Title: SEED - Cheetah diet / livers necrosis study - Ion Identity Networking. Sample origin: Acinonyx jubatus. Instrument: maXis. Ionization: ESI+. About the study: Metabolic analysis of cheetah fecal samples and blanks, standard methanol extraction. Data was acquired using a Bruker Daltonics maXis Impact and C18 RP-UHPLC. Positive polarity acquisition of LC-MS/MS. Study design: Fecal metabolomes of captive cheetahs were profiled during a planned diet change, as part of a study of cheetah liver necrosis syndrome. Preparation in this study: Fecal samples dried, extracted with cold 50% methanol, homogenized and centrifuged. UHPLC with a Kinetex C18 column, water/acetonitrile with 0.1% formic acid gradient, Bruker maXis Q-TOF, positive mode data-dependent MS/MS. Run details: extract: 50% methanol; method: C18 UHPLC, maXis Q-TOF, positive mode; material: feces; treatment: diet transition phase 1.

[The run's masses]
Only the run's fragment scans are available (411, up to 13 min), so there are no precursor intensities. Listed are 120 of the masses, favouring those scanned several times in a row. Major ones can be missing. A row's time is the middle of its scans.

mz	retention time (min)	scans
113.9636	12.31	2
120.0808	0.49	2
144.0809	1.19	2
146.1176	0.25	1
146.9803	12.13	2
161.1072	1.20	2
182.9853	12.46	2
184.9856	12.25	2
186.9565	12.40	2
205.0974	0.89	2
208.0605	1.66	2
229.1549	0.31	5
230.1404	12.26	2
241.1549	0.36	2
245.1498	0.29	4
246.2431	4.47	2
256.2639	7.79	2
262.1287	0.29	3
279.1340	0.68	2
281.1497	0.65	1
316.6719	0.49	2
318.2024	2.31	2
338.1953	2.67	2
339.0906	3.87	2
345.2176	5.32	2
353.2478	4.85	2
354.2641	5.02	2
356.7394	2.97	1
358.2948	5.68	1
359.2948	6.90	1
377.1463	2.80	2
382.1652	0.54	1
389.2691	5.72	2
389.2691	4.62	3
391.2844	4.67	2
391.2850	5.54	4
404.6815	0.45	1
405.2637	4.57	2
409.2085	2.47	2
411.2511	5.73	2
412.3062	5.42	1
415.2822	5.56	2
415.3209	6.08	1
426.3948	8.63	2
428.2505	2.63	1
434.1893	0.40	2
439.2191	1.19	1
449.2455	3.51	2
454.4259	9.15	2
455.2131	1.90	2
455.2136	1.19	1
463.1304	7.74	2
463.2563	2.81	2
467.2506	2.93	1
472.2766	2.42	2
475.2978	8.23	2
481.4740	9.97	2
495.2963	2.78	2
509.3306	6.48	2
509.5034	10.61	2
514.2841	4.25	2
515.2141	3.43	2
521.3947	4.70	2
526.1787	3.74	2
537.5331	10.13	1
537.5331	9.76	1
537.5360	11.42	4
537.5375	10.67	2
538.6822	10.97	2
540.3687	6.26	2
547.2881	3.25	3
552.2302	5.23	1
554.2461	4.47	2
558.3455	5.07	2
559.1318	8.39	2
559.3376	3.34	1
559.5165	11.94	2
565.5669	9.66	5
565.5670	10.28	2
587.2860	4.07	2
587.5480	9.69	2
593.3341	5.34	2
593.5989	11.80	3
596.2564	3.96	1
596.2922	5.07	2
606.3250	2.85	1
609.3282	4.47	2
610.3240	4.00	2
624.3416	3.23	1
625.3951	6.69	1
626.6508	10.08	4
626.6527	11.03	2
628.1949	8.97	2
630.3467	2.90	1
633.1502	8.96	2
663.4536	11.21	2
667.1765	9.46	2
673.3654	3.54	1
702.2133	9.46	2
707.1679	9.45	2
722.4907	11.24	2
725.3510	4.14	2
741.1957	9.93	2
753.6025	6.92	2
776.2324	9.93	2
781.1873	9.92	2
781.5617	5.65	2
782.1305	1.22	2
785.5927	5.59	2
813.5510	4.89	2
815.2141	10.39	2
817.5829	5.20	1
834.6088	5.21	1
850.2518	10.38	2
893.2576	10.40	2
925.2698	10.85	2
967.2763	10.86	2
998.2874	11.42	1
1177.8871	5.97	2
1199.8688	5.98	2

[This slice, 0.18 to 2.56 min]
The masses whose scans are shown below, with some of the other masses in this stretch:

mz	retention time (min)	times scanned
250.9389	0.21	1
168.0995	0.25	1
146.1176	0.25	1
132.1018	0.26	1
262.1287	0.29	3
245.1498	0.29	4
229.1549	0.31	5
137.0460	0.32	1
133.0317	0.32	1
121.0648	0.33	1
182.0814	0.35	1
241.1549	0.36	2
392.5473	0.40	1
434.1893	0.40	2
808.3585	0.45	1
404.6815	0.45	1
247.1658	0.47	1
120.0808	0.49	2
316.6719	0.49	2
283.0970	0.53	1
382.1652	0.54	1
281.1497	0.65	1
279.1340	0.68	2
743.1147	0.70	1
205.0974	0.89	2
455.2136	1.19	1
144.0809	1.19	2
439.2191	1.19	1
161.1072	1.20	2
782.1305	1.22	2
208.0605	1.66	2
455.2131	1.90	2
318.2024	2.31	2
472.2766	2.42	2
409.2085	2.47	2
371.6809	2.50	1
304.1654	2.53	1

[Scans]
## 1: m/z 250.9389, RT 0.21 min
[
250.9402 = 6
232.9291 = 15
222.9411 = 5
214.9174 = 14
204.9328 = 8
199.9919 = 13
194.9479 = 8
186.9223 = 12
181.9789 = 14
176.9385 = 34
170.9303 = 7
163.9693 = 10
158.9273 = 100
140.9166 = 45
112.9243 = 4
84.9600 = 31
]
Likely inorganic or metal-containing ion.

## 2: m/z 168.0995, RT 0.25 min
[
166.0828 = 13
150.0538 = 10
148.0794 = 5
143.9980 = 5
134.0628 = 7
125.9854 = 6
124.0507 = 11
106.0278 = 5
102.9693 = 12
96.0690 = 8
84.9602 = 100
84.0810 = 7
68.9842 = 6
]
The ion is C7H15NNaO2+. Another ion of the same compound would help confirm this. Much of the strong signal is not assigned to this ion.

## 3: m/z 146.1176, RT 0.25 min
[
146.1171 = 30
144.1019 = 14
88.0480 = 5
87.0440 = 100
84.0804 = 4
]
[M]+ of C7H16NO2; best candidate, uncertain: Acetylcholine, CC(=O)OCC[N+](C)(C)C.
Chance of each structure for C7H16NO2 [M]+:
  Acetylcholine, CC(=O)OCC[N+](C)(C)C, p=57%
  Deoxycarnitine, C[N+](C)(C)CCCC(=O)O, p=9%
  something else, p=34%
Annotated peaks:
  84.0804 = C5H10N+ loss of C2H6O2
  87.0440 = C4H7O2+ loss of C3H9N
  146.1171 = C7H16NO2+ precursor

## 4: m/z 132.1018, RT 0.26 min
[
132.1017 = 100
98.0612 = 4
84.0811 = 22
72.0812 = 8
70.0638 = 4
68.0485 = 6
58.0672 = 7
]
The ion is C6H14NO2+. A better scan would help confirm this.
Annotated peaks:
  72.0812 = C4H10N+ loss of C2H4O2
  84.0811 = C5H10N+ loss of CH4O2
  132.1017 = C6H14NO2+ precursor

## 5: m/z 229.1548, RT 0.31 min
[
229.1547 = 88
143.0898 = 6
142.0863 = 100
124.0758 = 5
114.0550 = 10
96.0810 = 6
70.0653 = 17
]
[M]+ of C11H21N2O3; best candidate, uncertain: Tmap, CC(C(=O)N1CCCC1C(=O)[O-])[N+](C)(C)C.
Chance of each structure:
  Tmap, CC(C(=O)N1CCCC1C(=O)[O-])[N+](C)(C)C as [M]+, p=69%
  C[N+](C)(C)CCC(=O)N1CCCC1C(=O)O as [M]+ (in silico), p=3%
  something else, p=28%
Annotated peaks:
  70.0653 = C4H8N+ loss of C7H13NO3
  96.0810 = C6H10N+ loss of C5H11NO3
  114.0550 = C5H8NO2+ loss of C6H13NO
  124.0758 = C7H10NO+ loss of C4H11NO2
  142.0863 = C7H12NO2+ loss of C4H9NO
  229.1547 = C11H21N2O3+ precursor

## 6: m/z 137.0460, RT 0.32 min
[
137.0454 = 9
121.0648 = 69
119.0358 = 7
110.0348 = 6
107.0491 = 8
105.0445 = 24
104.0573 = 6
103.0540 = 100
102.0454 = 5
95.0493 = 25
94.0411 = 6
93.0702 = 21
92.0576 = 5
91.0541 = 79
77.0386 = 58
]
The ion is C5H5N4O+. Much of the strong signal is not assigned to this ion.

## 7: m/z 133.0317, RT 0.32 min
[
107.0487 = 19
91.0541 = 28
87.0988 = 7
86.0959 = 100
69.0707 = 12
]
Formula: undetermined. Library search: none.

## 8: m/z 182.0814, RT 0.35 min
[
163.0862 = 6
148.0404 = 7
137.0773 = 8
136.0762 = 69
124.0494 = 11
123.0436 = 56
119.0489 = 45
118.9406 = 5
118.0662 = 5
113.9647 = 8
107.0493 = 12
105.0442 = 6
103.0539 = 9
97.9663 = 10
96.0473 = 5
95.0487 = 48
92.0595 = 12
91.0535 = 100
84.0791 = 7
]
[M+H]+ of C9H11NO3, probably Tyrosine, NC(Cc1ccc(O)cc1)C(=O)O. Likely class: Carboxylic acids and derivatives. A better scan would help confirm this.
Chance of each structure for C9H11NO3 [M+H]+:
  Tyrosine, NC(Cc1ccc(O)cc1)C(=O)O, p=84%
  something else, p=16%
Annotated peaks:
  91.0535 = C7H7+ benzyl/tropylium
  95.0487 = C6H7O+ loss of C3H5NO2
  103.0539 = C8H7+ loss of CH5NO3
  107.0493 = C7H7O+ hydroxybenzyl
  118.0662 = C8H8N+ loss of CH2O2 + H2O
  119.0489 = C8H7O+ loss of CH5NO2
  123.0436 = C7H7O2+ loss of C2H5NO
  136.0762 = C8H10NO+ tyrosine immonium
  148.0404 = C8H6NO2+

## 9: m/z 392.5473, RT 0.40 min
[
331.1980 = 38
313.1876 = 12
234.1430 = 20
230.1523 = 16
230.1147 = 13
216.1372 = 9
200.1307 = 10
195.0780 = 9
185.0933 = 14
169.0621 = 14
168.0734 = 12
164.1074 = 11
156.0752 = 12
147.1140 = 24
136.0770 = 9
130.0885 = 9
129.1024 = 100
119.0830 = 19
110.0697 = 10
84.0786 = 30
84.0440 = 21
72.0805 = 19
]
By mass alone: 164.1074 C10H14NO+, 129.1024 C6H13N2O+, 84.0440 C4H6NO+, 72.0805 C4H10N+. Formula: undetermined. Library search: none.

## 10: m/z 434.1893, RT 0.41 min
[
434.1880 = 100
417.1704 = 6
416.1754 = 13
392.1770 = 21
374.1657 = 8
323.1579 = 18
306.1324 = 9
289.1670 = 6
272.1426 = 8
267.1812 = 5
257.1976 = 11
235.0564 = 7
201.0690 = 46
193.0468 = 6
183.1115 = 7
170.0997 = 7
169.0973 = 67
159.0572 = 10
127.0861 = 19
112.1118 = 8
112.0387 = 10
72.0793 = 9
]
C17H32N5O4S2+; most likely C17H31N5O4S2 as [M+H]+. No structure assigned. A better scan would help confirm this.
Annotated peaks:
  112.0387 = C5H6NO2+
  112.1118 = C7H14N+
  127.0861 = C6H11N2O+
  169.0973 = C8H13N2O2+
  183.1115 = C7H13N5O+•
  193.0468 = C6H13N2OS2+
  201.0690 = C8H13N2O2S+
  235.0564 = C8H15N2O2S2+ loss of C9H17N3O2
  257.1976 = C12H25N4O2+ loss of C5H7NO2S2
  267.1812 = C13H23N4O2+ loss of C4H9NO2S2
  272.1426 = C12H22N3O2S+ loss of C5H10N2O2S
  289.1670 = C15H21N4O2+
  323.1579 = C12H27N4O2S2+ loss of C5H5NO2
  434.1880 = C17H32N5O4S2+ precursor

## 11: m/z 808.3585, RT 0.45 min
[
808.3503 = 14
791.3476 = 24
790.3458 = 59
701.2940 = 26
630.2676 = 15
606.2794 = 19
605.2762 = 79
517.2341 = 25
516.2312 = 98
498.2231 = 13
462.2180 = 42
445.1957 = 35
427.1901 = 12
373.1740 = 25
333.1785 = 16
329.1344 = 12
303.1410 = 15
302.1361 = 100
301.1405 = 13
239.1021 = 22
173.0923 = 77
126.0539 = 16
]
[M+H]+ of C32H53N7O17; a weak lead is CC(=O)NC1C(O)OC(CO)C(O)C1OC(C)C(=O)NC(C)C(=O)NC(CCC(=O)NC(CCCC(N)C(=O)O)C(=O)NC(C)C(=O)NC(C)C(=O)O)C(=O)O or something close to it. Likely class: Polypeptides.
Annotated peaks:
  126.0539 = C4H6N4O+•
  173.0923 = C7H13N2O3+
  239.1021 = C11H15N2O4+
  329.1344 = C14H21N2O7+
  498.2231 = C23H34N2O10+•
  701.2940 = C26H47N5O17+•
  790.3458 = C32H52N7O16+ loss of H2O
  808.3503 = C32H54N7O17+ precursor

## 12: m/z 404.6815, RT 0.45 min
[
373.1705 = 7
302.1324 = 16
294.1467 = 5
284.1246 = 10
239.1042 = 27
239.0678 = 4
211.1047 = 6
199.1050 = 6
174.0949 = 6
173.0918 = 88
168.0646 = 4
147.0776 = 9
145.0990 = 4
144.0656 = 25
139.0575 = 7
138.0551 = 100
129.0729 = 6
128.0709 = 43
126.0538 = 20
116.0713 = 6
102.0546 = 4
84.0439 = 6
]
By mass alone: 173.0918 C7H13N2O3+, 144.0656 C6H10NO3+, 138.0551 C7H8NO2+, 128.0709 C6H10NO2+, 116.0713 C5H10NO2+, 84.0439 C4H6NO+. Formula: undetermined. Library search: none.

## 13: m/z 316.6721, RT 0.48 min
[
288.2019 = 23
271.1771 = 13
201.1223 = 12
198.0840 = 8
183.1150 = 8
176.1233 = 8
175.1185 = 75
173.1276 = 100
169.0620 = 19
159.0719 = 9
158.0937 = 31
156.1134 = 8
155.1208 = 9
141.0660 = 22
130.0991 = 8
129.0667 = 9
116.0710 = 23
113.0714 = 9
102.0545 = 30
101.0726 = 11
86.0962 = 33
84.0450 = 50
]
By mass alone: 116.0710 C5H10NO2+, 113.0714 C5H9N2O+, 102.0545 C4H8NO2+, 86.0962 C5H12N+, 84.0450 C4H6NO+. Formula: undetermined. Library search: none.

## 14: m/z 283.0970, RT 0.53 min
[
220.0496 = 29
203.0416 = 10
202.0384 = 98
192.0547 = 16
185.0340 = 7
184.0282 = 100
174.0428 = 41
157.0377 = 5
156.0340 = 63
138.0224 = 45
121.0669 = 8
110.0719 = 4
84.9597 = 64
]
Reads as calcium adduct ion (CaC11H19N2O4+).

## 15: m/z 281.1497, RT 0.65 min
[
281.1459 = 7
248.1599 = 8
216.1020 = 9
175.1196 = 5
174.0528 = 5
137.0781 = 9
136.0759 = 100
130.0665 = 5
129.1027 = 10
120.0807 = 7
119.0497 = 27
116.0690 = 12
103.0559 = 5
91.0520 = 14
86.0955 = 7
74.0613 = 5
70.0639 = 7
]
C14H21N2O4+; most likely C14H20N2O4 as [M+H]+. No structure assigned. Likely class: Carboxylic acids and derivatives. A better scan would help confirm this.
Chance of each structure for C14H20N2O4 [M+H]+:
  Val-Tyr, CC(C)C(N)C(=O)NC(Cc1ccc(O)cc1)C(=O)O, p=7%
  2-(5-aminopentanoylamino)-3-(4-hydroxyphenyl)propanoic acid, NCCCCC(=O)NC(Cc1ccc(O)cc1)C(=O)O, p=3%
  something else, p=90%
Annotated peaks:
  86.0955 = C5H12N+ loss of C9H9NO4
  119.0497 = C8H7O+ loss of C6H14N2O3
  120.0807 = C8H10N+ loss of C6H11NO4
  129.1027 = C6H13N2O+ loss of C8H8O3
  136.0759 = C8H10NO+ loss of C6H11NO3
  216.1020 = C13H14NO2+

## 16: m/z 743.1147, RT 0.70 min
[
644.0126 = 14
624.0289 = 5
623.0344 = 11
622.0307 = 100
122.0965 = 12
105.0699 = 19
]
By mass alone: 122.0965 C8H12N+, 105.0699 C8H9+. Formula: undetermined. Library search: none.

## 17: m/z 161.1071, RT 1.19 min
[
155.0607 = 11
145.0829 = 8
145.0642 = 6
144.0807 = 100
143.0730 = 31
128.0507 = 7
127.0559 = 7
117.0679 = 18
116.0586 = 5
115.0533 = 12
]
Tentative composition C10H13N2+. Another ion of the same compound would help confirm this.
Annotated peaks:
  143.0730 = C10H9N+•
  144.0807 = C10H10N+ loss of NH3

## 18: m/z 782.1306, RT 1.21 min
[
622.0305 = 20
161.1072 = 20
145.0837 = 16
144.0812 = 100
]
By mass alone: 161.1072 C10H13N2+, 144.0812 C10H10N+. Formula: undetermined. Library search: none.

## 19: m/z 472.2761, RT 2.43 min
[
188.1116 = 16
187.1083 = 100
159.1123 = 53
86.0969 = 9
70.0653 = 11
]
Tentative composition C21H38N5O7+.
Annotated peaks:
  70.0653 = C4H8N+
  86.0969 = C5H12N+
  159.1123 = C7H15N2O2+
  187.1083 = C8H15N2O3+

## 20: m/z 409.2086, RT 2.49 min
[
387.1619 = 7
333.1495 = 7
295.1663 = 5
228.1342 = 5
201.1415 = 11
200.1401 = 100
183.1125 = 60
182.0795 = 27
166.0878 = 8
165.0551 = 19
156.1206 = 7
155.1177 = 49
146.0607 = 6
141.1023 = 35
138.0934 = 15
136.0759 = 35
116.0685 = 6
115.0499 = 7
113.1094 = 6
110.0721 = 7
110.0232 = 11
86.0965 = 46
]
[M+H]+ of C19H28N4O6; a weak lead is Asn-Leu-Tyr, CC(C)CC(NC(=O)C(N)CC(N)=O)C(=O)NC(Cc1ccc(O)cc1)C(=O)O or something close to it. Likely class: Polypeptides.
Chance of each structure for C19H28N4O6 [M+H]+:
  Asn-Leu-Tyr, CC(C)CC(NC(=O)C(N)CC(N)=O)C(=O)NC(Cc1ccc(O)cc1)C(=O)O, p=42%
  Asn-Ile-Tyr, CCC(C)C(NC(=O)C(N)CC(N)=O)C(=O)NC(Cc1ccc(O)cc1)C(=O)O, p=10%
  something else, p=48%
Annotated peaks:
  86.0965 = C5H12N+
  110.0232 = C5H4NO2+
  110.0721 = C5H8N3+
  115.0499 = C4H7N2O2+
  136.0759 = C8H10NO+
  141.1023 = C7H13N2O+
  146.0607 = C9H8NO+
  155.1177 = C8H15N2O+
  165.0551 = C9H9O3+
  183.1125 = C9H15N2O2+
  200.1401 = C9H18N3O2+
  228.1342 = C10H18N3O3+ loss of C9H11NO3
  295.1663 = C15H23N2O4+ loss of C4H6N2O2

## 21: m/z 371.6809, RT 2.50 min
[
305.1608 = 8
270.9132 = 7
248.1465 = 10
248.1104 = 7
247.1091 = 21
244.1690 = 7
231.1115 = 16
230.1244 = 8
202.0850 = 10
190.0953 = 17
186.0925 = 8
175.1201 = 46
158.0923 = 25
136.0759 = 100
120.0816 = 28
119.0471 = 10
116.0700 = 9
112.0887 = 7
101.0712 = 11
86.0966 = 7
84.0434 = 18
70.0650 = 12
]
By mass alone: 158.0923 C6H12N3O2+, 136.0759 C8H10NO+, 101.0712 C4H9N2O+, 86.0966 C5H12N+, 70.0650 C4H8N+. Formula: undetermined. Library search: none.

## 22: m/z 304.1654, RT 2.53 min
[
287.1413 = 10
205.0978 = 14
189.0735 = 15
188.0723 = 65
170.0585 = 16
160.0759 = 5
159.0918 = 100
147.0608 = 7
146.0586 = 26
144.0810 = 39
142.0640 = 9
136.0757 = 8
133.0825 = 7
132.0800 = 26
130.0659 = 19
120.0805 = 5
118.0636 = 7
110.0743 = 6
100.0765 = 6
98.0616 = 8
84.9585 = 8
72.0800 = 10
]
[M+H]+ of C16H21N3O3; a weak lead is tryptophylvaline, CC(C)C(NC(=O)C(N)Cc1c[nH]c2ccccc12)C(=O)O or something close to it. Likely class: Carboxylic acids and derivatives. A better scan would help confirm this.
Annotated peaks:
  72.0800 = C4H10N+
  100.0765 = C5H10NO+
  120.0805 = C8H10N+ loss of C8H12N2O3
  130.0659 = C9H8N+ loss of C7H14N2O3
  132.0800 = C9H10N+ loss of C7H12N2O3
  136.0757 = C8H10NO+ loss of C8H12N2O2
  144.0810 = C10H10N+ loss of C6H12N2O3
  159.0918 = C10H11N2+ loss of C6H11NO3
  160.0759 = C10H10NO+ loss of C6H12N2O2
  205.0978 = C11H13N2O2+ loss of C5H9NO

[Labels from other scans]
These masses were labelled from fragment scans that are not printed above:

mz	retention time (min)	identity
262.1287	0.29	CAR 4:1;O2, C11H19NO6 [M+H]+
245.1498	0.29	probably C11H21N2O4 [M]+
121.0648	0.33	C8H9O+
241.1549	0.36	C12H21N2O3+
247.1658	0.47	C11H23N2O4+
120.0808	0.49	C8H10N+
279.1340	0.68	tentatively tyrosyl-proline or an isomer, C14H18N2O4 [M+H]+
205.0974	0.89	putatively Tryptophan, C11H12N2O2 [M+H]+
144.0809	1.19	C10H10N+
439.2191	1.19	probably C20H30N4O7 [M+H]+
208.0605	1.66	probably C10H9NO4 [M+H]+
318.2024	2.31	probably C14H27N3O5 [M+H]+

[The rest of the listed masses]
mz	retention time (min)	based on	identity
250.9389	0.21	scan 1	probably an inorganic or metal-containing ion
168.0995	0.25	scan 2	probably C7H15NNaO2+ (the spectrum may be mixed)
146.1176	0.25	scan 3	tentatively Acetylcholine, C7H16NO2 [M]+
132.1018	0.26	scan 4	probably C6H14NO2+
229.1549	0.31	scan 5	tentatively Tmap, C11H21N2O3 [M]+
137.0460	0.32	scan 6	probably C5H5N4O+ (the spectrum may be mixed)
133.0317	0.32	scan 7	unknown
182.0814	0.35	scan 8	likely Tyrosine, C9H11NO3 [M+H]+
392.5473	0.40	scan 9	unknown
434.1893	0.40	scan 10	probably C17H31N5O4S2 [M+H]+
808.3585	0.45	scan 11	tentatively CC(=O)NC1C(O)OC(CO)C(O)C1OC(C)C(=O)NC(C)C(=O)NC(CCC(=O)NC(CCCC(N)C(=O)O)C(=O)NC(C)C(=O)NC(C)C(=O)O)C(=O)O or an isomer, C32H53N7O17 [M+H]+
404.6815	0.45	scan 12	unknown
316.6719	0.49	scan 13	unknown
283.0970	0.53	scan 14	probably a calcium adduct ion
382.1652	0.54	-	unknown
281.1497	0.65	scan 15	probably C14H20N2O4 [M+H]+
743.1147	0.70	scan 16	unknown
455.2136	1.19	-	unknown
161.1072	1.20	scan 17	tentatively C10H13N2+
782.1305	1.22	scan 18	unknown
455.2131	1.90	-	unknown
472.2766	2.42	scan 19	tentatively C21H38N5O7+
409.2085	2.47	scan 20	tentatively Asn-Leu-Tyr or an isomer, C19H28N4O6 [M+H]+
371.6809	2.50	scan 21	unknown
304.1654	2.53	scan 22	tentatively tryptophylvaline or an isomer, C16H21N3O3 [M+H]+